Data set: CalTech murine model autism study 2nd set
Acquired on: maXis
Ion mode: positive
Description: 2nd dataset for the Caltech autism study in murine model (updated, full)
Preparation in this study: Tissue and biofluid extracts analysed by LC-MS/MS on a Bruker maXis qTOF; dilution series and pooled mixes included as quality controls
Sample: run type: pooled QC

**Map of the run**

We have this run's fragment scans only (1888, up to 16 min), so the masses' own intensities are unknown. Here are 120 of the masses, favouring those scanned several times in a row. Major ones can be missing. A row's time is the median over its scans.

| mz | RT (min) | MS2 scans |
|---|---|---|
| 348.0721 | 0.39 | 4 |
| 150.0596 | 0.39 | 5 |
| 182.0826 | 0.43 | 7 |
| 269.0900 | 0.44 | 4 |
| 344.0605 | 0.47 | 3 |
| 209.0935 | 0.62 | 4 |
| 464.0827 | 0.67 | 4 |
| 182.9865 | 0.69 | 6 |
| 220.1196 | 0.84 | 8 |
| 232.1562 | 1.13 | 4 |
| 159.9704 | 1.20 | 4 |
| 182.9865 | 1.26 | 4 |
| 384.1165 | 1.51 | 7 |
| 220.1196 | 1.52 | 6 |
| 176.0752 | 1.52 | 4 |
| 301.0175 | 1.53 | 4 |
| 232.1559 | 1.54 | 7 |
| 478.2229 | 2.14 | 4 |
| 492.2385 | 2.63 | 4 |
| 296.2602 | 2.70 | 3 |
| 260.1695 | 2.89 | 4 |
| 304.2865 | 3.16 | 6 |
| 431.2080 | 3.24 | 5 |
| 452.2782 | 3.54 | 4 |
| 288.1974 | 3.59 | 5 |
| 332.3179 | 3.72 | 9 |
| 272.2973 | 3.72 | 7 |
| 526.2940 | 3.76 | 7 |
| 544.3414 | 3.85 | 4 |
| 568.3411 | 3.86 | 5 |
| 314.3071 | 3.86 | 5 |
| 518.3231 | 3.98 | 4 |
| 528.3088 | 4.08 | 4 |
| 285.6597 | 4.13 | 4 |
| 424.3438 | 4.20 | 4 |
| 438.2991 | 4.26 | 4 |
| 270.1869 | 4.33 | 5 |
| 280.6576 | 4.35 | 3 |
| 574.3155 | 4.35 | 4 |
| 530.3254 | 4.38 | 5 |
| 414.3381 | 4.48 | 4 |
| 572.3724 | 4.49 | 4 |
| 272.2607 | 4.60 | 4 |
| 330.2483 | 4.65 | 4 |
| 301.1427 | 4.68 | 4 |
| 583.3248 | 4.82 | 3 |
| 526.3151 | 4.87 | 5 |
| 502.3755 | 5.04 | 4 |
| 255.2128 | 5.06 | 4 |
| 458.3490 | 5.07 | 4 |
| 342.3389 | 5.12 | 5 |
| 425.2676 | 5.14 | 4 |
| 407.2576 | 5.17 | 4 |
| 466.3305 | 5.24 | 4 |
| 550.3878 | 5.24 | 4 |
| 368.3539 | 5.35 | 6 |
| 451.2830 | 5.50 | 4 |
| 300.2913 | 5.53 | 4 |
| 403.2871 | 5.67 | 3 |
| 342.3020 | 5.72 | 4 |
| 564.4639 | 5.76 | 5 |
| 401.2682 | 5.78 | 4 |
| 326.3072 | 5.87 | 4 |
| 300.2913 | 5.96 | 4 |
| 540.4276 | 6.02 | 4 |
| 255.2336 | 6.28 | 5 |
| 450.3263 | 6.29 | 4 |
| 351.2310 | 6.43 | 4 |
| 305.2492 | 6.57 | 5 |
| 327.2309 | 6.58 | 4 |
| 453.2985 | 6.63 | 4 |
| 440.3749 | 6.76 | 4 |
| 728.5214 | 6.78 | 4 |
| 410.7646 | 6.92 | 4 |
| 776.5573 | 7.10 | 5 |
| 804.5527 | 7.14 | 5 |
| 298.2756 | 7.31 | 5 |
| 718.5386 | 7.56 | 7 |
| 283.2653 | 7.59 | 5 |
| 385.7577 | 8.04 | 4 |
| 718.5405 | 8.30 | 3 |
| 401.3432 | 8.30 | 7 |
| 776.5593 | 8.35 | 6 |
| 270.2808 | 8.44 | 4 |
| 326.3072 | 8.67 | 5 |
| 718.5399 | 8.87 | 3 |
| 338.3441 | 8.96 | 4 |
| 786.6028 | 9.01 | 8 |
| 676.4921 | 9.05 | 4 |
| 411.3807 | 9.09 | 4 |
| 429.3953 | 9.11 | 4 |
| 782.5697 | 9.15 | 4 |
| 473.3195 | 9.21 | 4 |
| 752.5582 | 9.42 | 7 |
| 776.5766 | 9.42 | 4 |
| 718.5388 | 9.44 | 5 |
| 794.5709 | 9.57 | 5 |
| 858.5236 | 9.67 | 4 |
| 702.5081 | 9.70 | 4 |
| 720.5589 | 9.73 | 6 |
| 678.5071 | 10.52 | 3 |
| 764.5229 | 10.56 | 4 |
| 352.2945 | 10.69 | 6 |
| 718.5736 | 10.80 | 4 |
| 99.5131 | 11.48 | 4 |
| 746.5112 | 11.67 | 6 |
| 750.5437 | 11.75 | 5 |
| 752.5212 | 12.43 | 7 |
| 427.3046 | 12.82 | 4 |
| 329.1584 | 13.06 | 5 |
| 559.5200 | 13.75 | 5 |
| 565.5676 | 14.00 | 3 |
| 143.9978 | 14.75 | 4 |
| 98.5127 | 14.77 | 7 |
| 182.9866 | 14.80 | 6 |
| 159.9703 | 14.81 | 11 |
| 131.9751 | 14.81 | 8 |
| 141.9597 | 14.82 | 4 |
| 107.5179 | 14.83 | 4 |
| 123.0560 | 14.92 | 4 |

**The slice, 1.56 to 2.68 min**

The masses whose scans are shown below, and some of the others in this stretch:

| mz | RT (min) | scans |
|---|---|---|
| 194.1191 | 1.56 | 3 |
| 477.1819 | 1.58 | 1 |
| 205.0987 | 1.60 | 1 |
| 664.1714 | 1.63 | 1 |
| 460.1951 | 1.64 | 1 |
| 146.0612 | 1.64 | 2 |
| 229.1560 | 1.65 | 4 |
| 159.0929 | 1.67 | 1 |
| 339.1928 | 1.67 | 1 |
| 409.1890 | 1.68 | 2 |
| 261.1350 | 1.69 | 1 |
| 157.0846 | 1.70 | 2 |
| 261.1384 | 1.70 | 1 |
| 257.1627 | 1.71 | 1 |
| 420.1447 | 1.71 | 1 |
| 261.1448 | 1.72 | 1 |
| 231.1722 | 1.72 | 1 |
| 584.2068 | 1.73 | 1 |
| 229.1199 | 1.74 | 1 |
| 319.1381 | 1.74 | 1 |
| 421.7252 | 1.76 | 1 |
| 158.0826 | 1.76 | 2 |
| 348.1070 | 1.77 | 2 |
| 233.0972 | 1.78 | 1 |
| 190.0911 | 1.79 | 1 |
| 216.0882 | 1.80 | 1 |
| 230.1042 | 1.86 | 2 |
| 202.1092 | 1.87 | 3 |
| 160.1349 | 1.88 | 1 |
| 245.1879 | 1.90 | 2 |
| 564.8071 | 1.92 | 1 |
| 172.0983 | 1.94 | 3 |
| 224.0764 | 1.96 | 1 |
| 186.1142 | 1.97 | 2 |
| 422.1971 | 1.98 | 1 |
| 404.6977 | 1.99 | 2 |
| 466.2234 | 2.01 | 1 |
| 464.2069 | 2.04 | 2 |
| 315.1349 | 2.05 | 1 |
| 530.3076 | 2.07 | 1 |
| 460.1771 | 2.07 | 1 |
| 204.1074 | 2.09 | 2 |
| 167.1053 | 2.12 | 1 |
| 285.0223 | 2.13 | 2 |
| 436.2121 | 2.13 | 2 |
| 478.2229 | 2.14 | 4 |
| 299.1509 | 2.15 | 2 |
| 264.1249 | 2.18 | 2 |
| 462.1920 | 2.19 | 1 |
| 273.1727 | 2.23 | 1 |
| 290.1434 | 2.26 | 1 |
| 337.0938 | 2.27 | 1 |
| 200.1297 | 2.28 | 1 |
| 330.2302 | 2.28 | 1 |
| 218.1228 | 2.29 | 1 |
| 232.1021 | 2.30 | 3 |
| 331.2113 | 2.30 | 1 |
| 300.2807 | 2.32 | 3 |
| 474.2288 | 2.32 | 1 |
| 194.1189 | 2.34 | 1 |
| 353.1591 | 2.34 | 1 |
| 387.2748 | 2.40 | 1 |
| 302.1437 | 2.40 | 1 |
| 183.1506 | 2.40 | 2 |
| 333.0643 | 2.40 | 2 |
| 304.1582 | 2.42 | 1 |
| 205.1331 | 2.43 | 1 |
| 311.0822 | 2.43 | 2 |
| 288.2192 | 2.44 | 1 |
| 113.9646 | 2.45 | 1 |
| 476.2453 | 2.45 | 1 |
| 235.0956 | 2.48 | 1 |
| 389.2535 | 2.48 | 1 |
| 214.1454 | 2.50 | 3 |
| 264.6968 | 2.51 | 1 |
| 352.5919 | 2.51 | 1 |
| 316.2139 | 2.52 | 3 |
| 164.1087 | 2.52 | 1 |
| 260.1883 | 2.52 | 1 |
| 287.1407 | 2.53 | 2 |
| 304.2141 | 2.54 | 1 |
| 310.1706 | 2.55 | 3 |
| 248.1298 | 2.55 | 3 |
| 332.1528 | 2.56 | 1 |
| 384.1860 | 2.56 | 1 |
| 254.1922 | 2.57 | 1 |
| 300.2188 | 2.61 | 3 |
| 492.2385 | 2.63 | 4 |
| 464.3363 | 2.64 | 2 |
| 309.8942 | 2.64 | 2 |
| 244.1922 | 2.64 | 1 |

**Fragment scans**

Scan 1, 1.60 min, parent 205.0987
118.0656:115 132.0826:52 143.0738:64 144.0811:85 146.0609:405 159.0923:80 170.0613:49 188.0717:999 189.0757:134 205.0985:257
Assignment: [M+H]+ of Tryptophan (C11H12N2O2); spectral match. NC(Cc1c[nH]c2ccccc12)C(=O)O The spectrum does not separate it from O=C(O)CNCc1c[nH]c2ccccc12.
Peaks: 205.0985 C11H13N2O2+ precursor | 188.0717 C11H10NO2+ | 170.0613 C11H8NO+ | 159.0923 C10H11N2+ | 146.0609 C9H8NO+ | 144.0811 C10H10N+ | 132.0826 C9H10N+ | 118.0656 C8H8N+

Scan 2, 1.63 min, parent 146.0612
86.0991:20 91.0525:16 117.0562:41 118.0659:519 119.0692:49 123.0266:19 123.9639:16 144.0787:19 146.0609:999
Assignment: The ion is C9H8NO+. This scan alone may not settle the call. (p = 0.95).
Peaks: 146.0609 C9H8NO+ precursor | 118.0659 C8H8N+

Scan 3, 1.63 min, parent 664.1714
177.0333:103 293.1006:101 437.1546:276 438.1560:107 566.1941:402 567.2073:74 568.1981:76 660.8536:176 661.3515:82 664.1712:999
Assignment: Precursor loses H3PO4 to 566.1941. No formula scored well. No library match.

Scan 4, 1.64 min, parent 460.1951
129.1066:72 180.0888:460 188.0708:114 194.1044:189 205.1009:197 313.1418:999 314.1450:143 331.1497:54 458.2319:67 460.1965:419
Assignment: [M+H]+ of C20H25N7O6: 5-methyltetrahydrofolic acid, CN1c2c(nc(N)[nH]c2=O)NCC1CNc1ccc(C(=O)NC(CCC(=O)O)C(=O)O)cc1, or an isomer much like it. (p = 0.93). Likely class: Pteridines and derivatives.
Possible structures for C20H25N7O6 [M+H]+ (probability): 5-methyltetrahydrofolic acid, CN1c2c(nc(N)[nH]c2=O)NCC1CNc1ccc(C(=O)NC(CCC(=O)O)C(=O)O)cc1: 45% | none of these: 55%

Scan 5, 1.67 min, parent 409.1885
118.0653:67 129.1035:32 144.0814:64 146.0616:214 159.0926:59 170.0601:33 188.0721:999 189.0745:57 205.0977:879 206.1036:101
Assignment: Elutes with scan 1, and the two masses fit one molecule, C11H12N2O2, as [M+H]+ there and [2M+H]+ here. So this ion is probably C22H25N4O4+.
Peaks: 205.0977 C11H13N2O2+ | 188.0721 C11H10NO2+ | 159.0926 C10H11N2+ | 146.0616 C9H8NO+ | 144.0814 C10H10N+ | 118.0653 C8H8N+

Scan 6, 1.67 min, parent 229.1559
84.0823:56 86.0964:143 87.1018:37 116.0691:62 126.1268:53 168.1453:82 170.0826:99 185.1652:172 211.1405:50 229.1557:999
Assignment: C11H21N2O3+; most likely C11H20N2O3 as [M+H]+. No structure assigned. This scan alone may not settle the call. (p = 0.88).
Peaks: 229.1557 C11H21N2O3+ precursor | 185.1652 C10H21N2O+ | 170.0826 C8H12NO3+ | 126.1268 C8H16N+ | 86.0964 C5H12N+ | 84.0823 C5H10N+
Possible structures for C11H20N2O3 [M+H]+ (probability): H-Ile-Pro-OH, CCC(C)C(N)C(=O)N1CCCC1C(=O)O: 11% | Leucylproline, CC(C)CC(N)C(=O)N1CCCC1C(=O)O: 7% | none of these: 82%

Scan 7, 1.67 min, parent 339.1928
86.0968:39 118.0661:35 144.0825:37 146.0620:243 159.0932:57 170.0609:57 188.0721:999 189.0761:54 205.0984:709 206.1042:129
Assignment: No formula scored well. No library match.

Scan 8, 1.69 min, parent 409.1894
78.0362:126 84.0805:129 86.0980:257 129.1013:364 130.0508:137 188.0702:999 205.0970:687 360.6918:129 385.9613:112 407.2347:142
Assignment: Comes out with scan 1, and together they fit one molecule, C11H12N2O2, as [M+H]+ there and [2M+H]+ here. The ion is then C22H25N4O4+.
Peaks: 205.0970 C11H13N2O2+ | 130.0508 C5H8NO3+ | 129.1013 C6H13N2O+ | 86.0980 C5H12N+ | 84.0805 C5H10N+

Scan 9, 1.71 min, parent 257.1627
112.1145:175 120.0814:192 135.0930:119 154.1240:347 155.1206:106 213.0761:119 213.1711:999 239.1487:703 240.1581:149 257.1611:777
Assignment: Fragments with one fitting formula: 155.1206 C8H15N2O+, 112.1145 C7H14N+. No formula scored well. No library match.

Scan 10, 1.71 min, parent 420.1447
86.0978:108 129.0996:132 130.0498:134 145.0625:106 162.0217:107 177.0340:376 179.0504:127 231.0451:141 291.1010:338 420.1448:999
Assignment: Precursor loses C5H7NO3 to 291.1010. Fragments with one fitting formula: 86.0978 C5H12N+. No formula scored well. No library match.

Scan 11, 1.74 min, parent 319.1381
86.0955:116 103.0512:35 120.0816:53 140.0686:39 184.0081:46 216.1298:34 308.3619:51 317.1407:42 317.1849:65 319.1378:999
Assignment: Fragments with one fitting formula: 86.0955 C5H12N+. No formula scored well. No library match.

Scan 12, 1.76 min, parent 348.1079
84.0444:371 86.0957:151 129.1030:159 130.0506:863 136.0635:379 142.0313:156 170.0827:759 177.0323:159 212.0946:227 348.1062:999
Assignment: Fragments with one fitting formula: 86.0957 C5H12N+. No formula scored well. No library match.

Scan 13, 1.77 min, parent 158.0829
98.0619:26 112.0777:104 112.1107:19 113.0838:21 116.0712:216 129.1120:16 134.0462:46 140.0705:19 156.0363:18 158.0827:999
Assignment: C7H12NO3+; most likely C7H11NO3 as [M+H]+. No structure assigned. (p = 0.87).
Peaks: 158.0827 C7H12NO3+ precursor | 140.0705 C7H10NO2+ | 116.0712 C5H10NO2+ | 112.0777 C6H10NO+ | 98.0619 C5H8NO+
Possible structures for C7H11NO3 [M+H]+ (probability): N-acetylproline, CC(=O)N1CCCC1C(=O)O: 29% | 2-acetamido-3-methylbut-3-enoic acid, C=C(C)C(NC(C)=O)C(=O)O: 4% | none of these: 67%

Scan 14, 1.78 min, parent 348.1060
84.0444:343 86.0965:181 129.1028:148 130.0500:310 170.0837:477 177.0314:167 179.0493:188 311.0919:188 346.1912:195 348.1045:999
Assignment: Fragments with one fitting formula: 86.0965 C5H12N+. Candidate ion formulas, none certain: C10H23NO10P+ 0.18. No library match.

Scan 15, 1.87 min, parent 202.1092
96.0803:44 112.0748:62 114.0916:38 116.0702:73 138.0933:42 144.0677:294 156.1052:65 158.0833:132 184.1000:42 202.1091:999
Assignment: C9H16NO4+; most likely C9H15NO4 as [M+H]+. No structure assigned. (p = 0.94). Likely class: Carboxylic acids and derivatives.
Peaks: 202.1091 C9H16NO4+ precursor | 184.1000 C9H14NO3+ | 158.0833 C7H12NO3+ | 144.0677 C6H10NO3+ | 138.0933 C8H12NO+ | 116.0702 C5H10NO2+ | 114.0916 C6H12NO+ | 112.0748 C6H10NO+ | 96.0803 C6H10N+
Possible structures for C9H15NO4 [M+H]+ (probability): CC(=O)CC(C)NC(C(C)=O)C(=O)O (in silico): 18% | none of these: 82%

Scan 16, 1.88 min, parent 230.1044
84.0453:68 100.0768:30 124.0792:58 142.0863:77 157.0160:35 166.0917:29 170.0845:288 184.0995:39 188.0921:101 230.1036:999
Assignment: Tentative composition C10H16NO5+. This scan alone may not settle the call.

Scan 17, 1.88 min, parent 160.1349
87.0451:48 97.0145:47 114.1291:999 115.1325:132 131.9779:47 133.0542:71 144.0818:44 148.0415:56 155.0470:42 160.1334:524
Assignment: The ion is C8H18NO2+. (p = 1.00). Likely class: Carboxylic acids and derivatives.
Peaks: 160.1334 C8H18NO2+ precursor | 114.1291 C7H16N+ | 87.0451 C4H7O2+

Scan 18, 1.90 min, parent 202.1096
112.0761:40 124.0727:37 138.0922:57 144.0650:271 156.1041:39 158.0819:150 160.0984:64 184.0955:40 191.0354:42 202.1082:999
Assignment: C9H16NO4+; most likely C9H15NO4 as [M+H]+. No structure assigned. This scan alone may not settle the call. (p = 0.90).
Peaks: 202.1082 C9H16NO4+ precursor | 160.0984 C7H14NO3+ | 158.0819 C7H12NO3+ | 156.1041 C8H14NO2+ | 144.0650 C6H10NO3+ | 138.0922 C8H12NO+ | 112.0761 C6H10NO+
Possible structures for C9H15NO4 [M+H]+ (probability): CC(=O)CC(C)NC(C(C)=O)C(=O)O (in silico): 16% | none of these: 84%

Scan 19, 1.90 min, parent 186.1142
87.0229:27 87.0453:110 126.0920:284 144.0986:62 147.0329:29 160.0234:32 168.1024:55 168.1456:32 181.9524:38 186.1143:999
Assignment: Tentative composition C9H16NO3+. (p = 0.67).
Peaks: 186.1143 C9H16NO3+ precursor | 168.1024 C9H14NO2+ | 126.0920 C7H12NO+ | 87.0453 C4H7O2+

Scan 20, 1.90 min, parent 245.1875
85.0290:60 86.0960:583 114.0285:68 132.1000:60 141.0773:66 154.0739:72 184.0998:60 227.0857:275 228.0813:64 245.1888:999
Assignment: C12H25N2O3+; most likely C12H24N2O3 as [M+H]+. No structure assigned.

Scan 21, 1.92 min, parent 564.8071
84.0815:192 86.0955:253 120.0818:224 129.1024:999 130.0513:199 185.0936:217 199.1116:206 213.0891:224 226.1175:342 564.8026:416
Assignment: Fragments with one fitting formula: 120.0818 C8H10N+, 86.0955 C5H12N+, 84.0815 C5H10N+. No formula scored well. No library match.

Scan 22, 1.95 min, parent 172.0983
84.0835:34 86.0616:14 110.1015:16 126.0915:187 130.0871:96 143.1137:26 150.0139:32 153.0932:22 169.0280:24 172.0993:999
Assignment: C8H14NO3+; most likely C8H13NO3 as [M+H]+. No structure assigned. This scan alone may not settle the call. (p = 0.83).
Peaks: 172.0993 C8H14NO3+ precursor | 130.0871 C6H12NO2+ | 126.0915 C7H12NO+ | 86.0616 C4H8NO+

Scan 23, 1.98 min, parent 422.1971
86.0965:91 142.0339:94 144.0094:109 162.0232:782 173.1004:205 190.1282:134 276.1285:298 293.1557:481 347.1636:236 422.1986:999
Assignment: C17H32N3O7S+; most likely C17H31N3O7S as [M+H]+. No structure assigned. (p = 0.97).
Peaks: 422.1986 C17H32N3O7S+ precursor | 347.1636 C15H27N2O5S+ | 293.1557 C12H25N2O4S+ | 276.1285 C12H22NO4S+ | 190.1282 C9H20NOS+ | 173.1004 C9H17OS+ | 162.0232 C5H8NO3S+ | 86.0965 C5H12N+
Possible structures for C17H31N3O7S [M+H]+ (probability): CCCC(C)(CCO)SCC(NC(=O)CCC(N)C(=O)O)C(=O)NCC(=O)O: 8% | CCCCC(CCO)SCC(NC(=O)CCC(N)C(=O)O)C(=O)NCC(=O)O (in silico): 5% | NC(CCC(=O)NC(CSCCCCCCCO)C(=O)NCC(=O)O)C(=O)O (in silico): 4% | CCCCCC(CO)SCC(NC(=O)CCC(N)C(=O)O)C(=O)NCC(=O)O (in silico): 3% | none of these: 80%

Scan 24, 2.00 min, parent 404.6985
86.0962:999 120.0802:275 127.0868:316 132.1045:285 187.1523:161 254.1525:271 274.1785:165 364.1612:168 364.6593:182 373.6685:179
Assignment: Fragments with one fitting formula: 132.1045 C6H14NO2+, 86.0962 C5H12N+. No formula scored well. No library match.

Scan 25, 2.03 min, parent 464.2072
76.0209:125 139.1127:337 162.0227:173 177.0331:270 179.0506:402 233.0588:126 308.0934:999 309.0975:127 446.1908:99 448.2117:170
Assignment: Likely 4-hydroxynonenal glutathione, CCCCCC(O)C(CC=O)SCC(NC(=O)CCC(N)C(=O)O)C(=O)NCC(=O)O or a close isomer (C19H33N3O8S, [M+H]+). (p = 0.80).
Peaks: 308.0934 C10H18N3O6S+ | 162.0227 C5H8NO3S+ | 139.1127 C9H15O+ | 76.0209 C2H6NS+

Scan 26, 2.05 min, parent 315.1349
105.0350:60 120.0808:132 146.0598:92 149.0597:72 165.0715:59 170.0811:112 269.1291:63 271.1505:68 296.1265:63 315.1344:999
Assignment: Tentative composition C17H19N2O4+. (p = 0.59).
Peaks: 315.1344 C17H19N2O4+ precursor | 269.1291 C16H17N2O2+ | 170.0811 C8H12NO3+ | 165.0715 C13H9+ | 149.0597 C9H9O2+ | 146.0598 C9H8NO+ | 120.0808 C8H10N+ | 105.0350 C7H5O+

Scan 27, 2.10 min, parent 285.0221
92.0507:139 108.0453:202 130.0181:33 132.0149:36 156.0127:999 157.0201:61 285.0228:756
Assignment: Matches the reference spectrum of Sulfachloropyridazine. Formula C10H9ClN4O2S, ion [M+H]+, structure Nc1ccc(S(=O)(=O)Nc2ccc(Cl)nn2)cc1. The spectrum does not separate it from Sulfaclozine (Nc1ccc(S(=O)(=O)Nc2cncc(Cl)n2)cc1).
Peaks: 285.0228 C10H10ClN4O2S+ precursor | 156.0127 C6H6NO2S+ | 130.0181 C4H5ClN3+ | 108.0453 C6H6NO+ | 92.0507 C6H6N+

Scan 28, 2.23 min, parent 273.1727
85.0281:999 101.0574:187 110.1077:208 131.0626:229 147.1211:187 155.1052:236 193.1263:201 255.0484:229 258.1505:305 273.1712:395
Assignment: Candidate ion formulas, none certain: C15H21N4O+ 0.12. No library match.

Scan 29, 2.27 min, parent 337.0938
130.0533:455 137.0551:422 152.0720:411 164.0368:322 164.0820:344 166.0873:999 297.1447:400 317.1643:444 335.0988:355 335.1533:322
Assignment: No formula scored well. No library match.

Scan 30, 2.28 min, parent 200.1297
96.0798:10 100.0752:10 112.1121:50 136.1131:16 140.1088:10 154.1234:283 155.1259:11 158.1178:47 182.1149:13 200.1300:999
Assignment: C10H18NO3+; most likely C10H17NO3 as [M+H]+. No structure assigned. (p = 0.94).
Peaks: 200.1300 C10H18NO3+ precursor | 158.1178 C8H16NO2+ | 154.1234 C9H16NO+ | 136.1131 C9H14N+ | 112.1121 C7H14N+
Possible structures for C10H17NO3 [M+H]+ (probability): CC(=O)CC(C)=NC(C(=O)O)C(C)C (in silico): 15% | none of these: 85%

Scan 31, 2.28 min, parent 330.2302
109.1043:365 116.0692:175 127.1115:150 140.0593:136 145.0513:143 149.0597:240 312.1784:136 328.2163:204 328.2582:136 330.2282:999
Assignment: No formula scored well. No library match.

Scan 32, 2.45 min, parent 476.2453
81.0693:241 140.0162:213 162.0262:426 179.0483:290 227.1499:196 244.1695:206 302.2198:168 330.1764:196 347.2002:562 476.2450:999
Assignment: Precursor loses C5H7NO3 to 347.2002. No formula scored well. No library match.

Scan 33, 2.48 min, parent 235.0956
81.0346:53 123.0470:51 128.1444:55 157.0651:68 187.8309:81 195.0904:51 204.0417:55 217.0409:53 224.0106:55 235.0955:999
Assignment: The ion is C11H16NaO4+. Another ion of the same compound would help confirm this.

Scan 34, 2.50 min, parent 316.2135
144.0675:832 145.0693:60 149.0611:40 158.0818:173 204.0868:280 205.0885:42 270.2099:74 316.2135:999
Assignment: C16H30NO5+; most likely C16H29NO5 as [M+H]+. No structure assigned. (p = 0.96).
Peaks: 316.2135 C16H30NO5+ precursor | 270.2099 C15H28NO3+ | 204.0868 C8H14NO5+ | 158.0818 C7H12NO3+ | 149.0611 C9H9O2+ | 144.0675 C6H10NO3+

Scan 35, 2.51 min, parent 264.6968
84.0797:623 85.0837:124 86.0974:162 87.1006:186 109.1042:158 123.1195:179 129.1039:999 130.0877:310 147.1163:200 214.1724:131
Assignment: No formula scored well. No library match.

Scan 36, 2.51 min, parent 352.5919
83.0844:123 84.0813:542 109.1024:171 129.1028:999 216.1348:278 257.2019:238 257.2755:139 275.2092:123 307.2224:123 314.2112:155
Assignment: Fragments with one fitting formula: 109.1024 C8H13+, 84.0813 C5H10N+, 83.0844 C6H11+. No formula scored well. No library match.

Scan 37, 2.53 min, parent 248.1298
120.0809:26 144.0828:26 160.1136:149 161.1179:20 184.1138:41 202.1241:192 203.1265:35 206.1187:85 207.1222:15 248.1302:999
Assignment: C14H18NO3+; most likely C14H17NO3 as [M+H]+. No structure assigned. (p = 0.97).
Peaks: 248.1302 C14H18NO3+ precursor | 206.1187 C12H16NO2+ | 202.1241 C13H16NO+ | 184.1138 C13H14N+ | 160.1136 C11H14N+ | 144.0828 C10H10N+ | 120.0809 C8H10N+
Possible structures for C14H17NO3 [M+H]+ (probability): 2-(4-oxopent-2-en-2-ylamino)-3-phenylpropanoic acid, CC(=O)C=C(C)NC(Cc1ccccc1)C(=O)O: 36% | none of these: 64%

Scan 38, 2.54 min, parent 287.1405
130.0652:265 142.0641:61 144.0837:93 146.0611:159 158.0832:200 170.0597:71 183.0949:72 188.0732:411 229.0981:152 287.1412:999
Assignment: C16H19N2O3+; most likely C16H18N2O3 as [M+H]+. No structure assigned. (p = 0.95).
Peaks: 287.1412 C16H19N2O3+ precursor | 229.0981 C13H13N2O2+ | 188.0732 C11H10NO2+ | 170.0597 C11H8NO+ | 158.0832 C7H12NO3+ | 146.0611 C9H8NO+ | 142.0641 C10H8N+ | 130.0652 C9H8N+
Possible structures for C16H18N2O3 [M+H]+ (probability): CC(=O)C=C(C)NC(Cc1c[nH]c2ccccc12)C(=O)O: 49% | none of these: 51%

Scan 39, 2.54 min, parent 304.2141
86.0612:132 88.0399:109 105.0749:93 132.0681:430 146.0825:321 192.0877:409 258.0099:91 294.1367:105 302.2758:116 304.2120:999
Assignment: Fragments with one fitting formula: 88.0399 C3H6NO2+, 86.0612 C4H8NO+. No formula scored well. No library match.

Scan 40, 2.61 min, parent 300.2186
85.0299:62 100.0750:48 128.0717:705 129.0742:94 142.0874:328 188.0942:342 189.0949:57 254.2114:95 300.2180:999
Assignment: C16H30NO4+; most likely C16H29NO4 as [M+H]+. No structure assigned. (p = 0.97).
Peaks: 300.2180 C16H30NO4+ precursor | 254.2114 C15H28NO2+ | 188.0942 C8H14NO4+ | 142.0874 C7H12NO2+ | 128.0717 C6H10NO2+ | 100.0750 C5H10NO+ | 85.0299 C4H5O2+
Possible structures for C16H29NO4 [M+H]+ (probability): 4-(2-ethylhexoxy)-4-oxo-2-pyrrolidin-1-ylbutanoic acid, CCCCC(CC)COC(=O)CC(C(=O)O)N1CCCC1: 22% | CCCCC(CC)COC(=O)CCN1CCCC1C(=O)O (in silico): 8% | none of these: 70%

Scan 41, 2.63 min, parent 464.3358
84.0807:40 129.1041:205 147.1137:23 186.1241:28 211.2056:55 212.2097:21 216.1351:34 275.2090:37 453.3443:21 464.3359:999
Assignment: Fragments with one fitting formula: 84.0807 C5H10N+. No formula scored well. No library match.

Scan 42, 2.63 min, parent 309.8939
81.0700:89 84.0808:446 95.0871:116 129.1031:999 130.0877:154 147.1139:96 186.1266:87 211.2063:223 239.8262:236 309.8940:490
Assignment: Fragments with one fitting formula: 95.0871 C7H11+, 84.0808 C5H10N+. No formula scored well. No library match.

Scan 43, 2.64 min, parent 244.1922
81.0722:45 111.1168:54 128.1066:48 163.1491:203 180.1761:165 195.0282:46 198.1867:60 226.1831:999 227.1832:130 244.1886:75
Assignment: C13H26NO3+; most likely C13H25NO3 as [M+H]+. No structure assigned. (p = 0.93).
Peaks: 226.1831 C13H24NO2+ | 198.1867 C12H24NO+ | 180.1761 C12H22N+ | 163.1491 C12H19+ | 128.1066 C7H14NO+ | 111.1168 C8H15+

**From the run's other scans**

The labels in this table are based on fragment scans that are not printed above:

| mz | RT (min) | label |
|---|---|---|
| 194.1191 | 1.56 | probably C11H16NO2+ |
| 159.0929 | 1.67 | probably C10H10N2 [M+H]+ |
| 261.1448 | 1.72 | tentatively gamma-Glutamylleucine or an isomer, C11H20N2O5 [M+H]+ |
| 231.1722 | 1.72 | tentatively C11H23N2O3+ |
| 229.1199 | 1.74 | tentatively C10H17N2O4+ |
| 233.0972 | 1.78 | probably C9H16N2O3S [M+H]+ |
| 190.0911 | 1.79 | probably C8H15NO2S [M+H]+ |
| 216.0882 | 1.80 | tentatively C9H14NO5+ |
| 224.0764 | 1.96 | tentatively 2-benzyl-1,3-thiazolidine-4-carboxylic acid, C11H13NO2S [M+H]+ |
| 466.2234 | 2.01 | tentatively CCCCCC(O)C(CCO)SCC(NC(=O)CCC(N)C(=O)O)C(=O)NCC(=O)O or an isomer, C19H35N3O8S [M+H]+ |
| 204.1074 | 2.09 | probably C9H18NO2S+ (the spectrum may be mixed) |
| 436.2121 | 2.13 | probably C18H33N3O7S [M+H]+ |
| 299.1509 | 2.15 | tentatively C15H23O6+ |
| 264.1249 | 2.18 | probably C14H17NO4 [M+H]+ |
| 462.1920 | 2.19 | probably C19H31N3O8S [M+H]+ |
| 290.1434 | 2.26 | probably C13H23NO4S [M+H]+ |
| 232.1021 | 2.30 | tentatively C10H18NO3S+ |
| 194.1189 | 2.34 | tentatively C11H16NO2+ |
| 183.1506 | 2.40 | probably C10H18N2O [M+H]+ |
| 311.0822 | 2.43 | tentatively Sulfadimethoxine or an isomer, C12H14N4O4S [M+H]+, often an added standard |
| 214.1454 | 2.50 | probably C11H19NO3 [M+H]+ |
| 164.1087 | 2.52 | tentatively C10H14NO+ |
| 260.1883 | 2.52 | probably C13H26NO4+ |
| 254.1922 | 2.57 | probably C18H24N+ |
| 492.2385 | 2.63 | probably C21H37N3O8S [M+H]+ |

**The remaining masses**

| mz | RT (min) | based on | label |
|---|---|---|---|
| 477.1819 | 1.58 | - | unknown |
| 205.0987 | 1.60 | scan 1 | putatively Tryptophan or an isomer, C11H12N2O2 [M+H]+ |
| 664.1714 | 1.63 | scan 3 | unknown |
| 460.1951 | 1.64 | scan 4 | 5-methyltetrahydrofolic acid or an isomer, C20H25N7O6 [M+H]+ |
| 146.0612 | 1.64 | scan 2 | probably C9H8NO+ |
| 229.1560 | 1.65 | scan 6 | probably C11H20N2O3 [M+H]+ |
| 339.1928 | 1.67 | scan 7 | unknown |
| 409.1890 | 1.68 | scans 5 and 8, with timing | probably [2M+H]+ of the molecule that gives 205.0987 (putatively Tryptophan or an isomer) |
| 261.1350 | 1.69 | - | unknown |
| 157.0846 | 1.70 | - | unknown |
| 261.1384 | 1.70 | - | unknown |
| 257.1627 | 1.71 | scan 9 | unknown |
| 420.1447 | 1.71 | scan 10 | unknown |
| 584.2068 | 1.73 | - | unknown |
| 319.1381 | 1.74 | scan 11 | unknown |
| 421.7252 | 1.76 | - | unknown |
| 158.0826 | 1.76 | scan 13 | probably C7H11NO3 [M+H]+ |
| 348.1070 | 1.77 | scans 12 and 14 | unknown |
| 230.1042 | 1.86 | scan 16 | tentatively C10H16NO5+ |
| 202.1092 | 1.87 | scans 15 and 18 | probably C9H15NO4 [M+H]+ |
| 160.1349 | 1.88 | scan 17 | C8H18NO2+ |
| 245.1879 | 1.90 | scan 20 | probably C12H24N2O3 [M+H]+ |
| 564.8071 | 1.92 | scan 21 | unknown |
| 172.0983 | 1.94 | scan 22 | probably C8H13NO3 [M+H]+ |
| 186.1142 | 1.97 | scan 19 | tentatively C9H16NO3+ |
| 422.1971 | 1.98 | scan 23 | probably C17H31N3O7S [M+H]+ |
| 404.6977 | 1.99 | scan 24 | unknown |
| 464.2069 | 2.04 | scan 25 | likely 4-hydroxynonenal glutathione or an isomer, C19H33N3O8S [M+H]+ |
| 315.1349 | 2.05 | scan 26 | tentatively C17H19N2O4+ |
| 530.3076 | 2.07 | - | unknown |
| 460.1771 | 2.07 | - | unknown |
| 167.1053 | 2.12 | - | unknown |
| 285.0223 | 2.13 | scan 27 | putatively Sulfachloropyridazine or an isomer, C10H9ClN4O2S [M+H]+, often an added standard |
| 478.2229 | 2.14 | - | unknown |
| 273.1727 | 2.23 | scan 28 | unknown |
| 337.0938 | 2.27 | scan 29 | unknown |
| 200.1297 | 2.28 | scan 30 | probably C10H17NO3 [M+H]+ |
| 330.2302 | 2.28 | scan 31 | unknown |
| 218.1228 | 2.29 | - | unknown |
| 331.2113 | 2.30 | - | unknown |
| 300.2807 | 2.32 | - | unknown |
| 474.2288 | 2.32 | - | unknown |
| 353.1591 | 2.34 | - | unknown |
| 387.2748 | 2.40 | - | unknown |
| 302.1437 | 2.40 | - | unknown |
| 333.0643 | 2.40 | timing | probably [M+Na]+ of the molecule that gives 311.0822 (tentatively Sulfadimethoxine or an isomer), often an added standard |
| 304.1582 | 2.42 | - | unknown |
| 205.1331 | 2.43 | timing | probably [M+Na]+ of the molecule that gives 183.1506 (C10H18N2O) |
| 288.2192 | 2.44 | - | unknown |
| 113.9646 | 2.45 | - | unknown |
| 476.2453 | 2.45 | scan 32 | unknown |
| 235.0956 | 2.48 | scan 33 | probably C11H16NaO4+ |
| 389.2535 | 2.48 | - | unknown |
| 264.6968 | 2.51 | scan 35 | unknown |
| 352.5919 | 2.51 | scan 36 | unknown |
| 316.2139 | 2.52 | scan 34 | probably C16H29NO5 [M+H]+ |
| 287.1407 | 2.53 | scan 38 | probably C16H18N2O3 [M+H]+ |
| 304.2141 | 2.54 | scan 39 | unknown |
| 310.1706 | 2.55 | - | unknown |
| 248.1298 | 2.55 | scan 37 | probably C14H17NO3 [M+H]+ |
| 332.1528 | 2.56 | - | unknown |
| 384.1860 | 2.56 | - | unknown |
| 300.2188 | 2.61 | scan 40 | probably C16H29NO4 [M+H]+ |
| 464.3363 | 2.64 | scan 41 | unknown |
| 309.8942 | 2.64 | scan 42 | unknown |
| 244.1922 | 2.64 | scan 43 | probably C13H25NO3 [M+H]+ |

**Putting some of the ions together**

- At 1.60 min, 2 masses probably come from one molecule, putatively Tryptophan or an isomer (C11H12N2O2): 205.0987 [M+H]+ and 409.1890 [2M+H]+.
- At 2.40 min, 2 masses probably come from one molecule, C10H18N2O: 183.1506 [M+H]+ and 205.1331 [M+Na]+.
- At 2.43 min, 2 masses probably come from one molecule, tentatively Sulfadimethoxine or an isomer (C12H14N4O4S), often an added standard: 311.0822 [M+H]+ and 333.0643 [M+Na]+.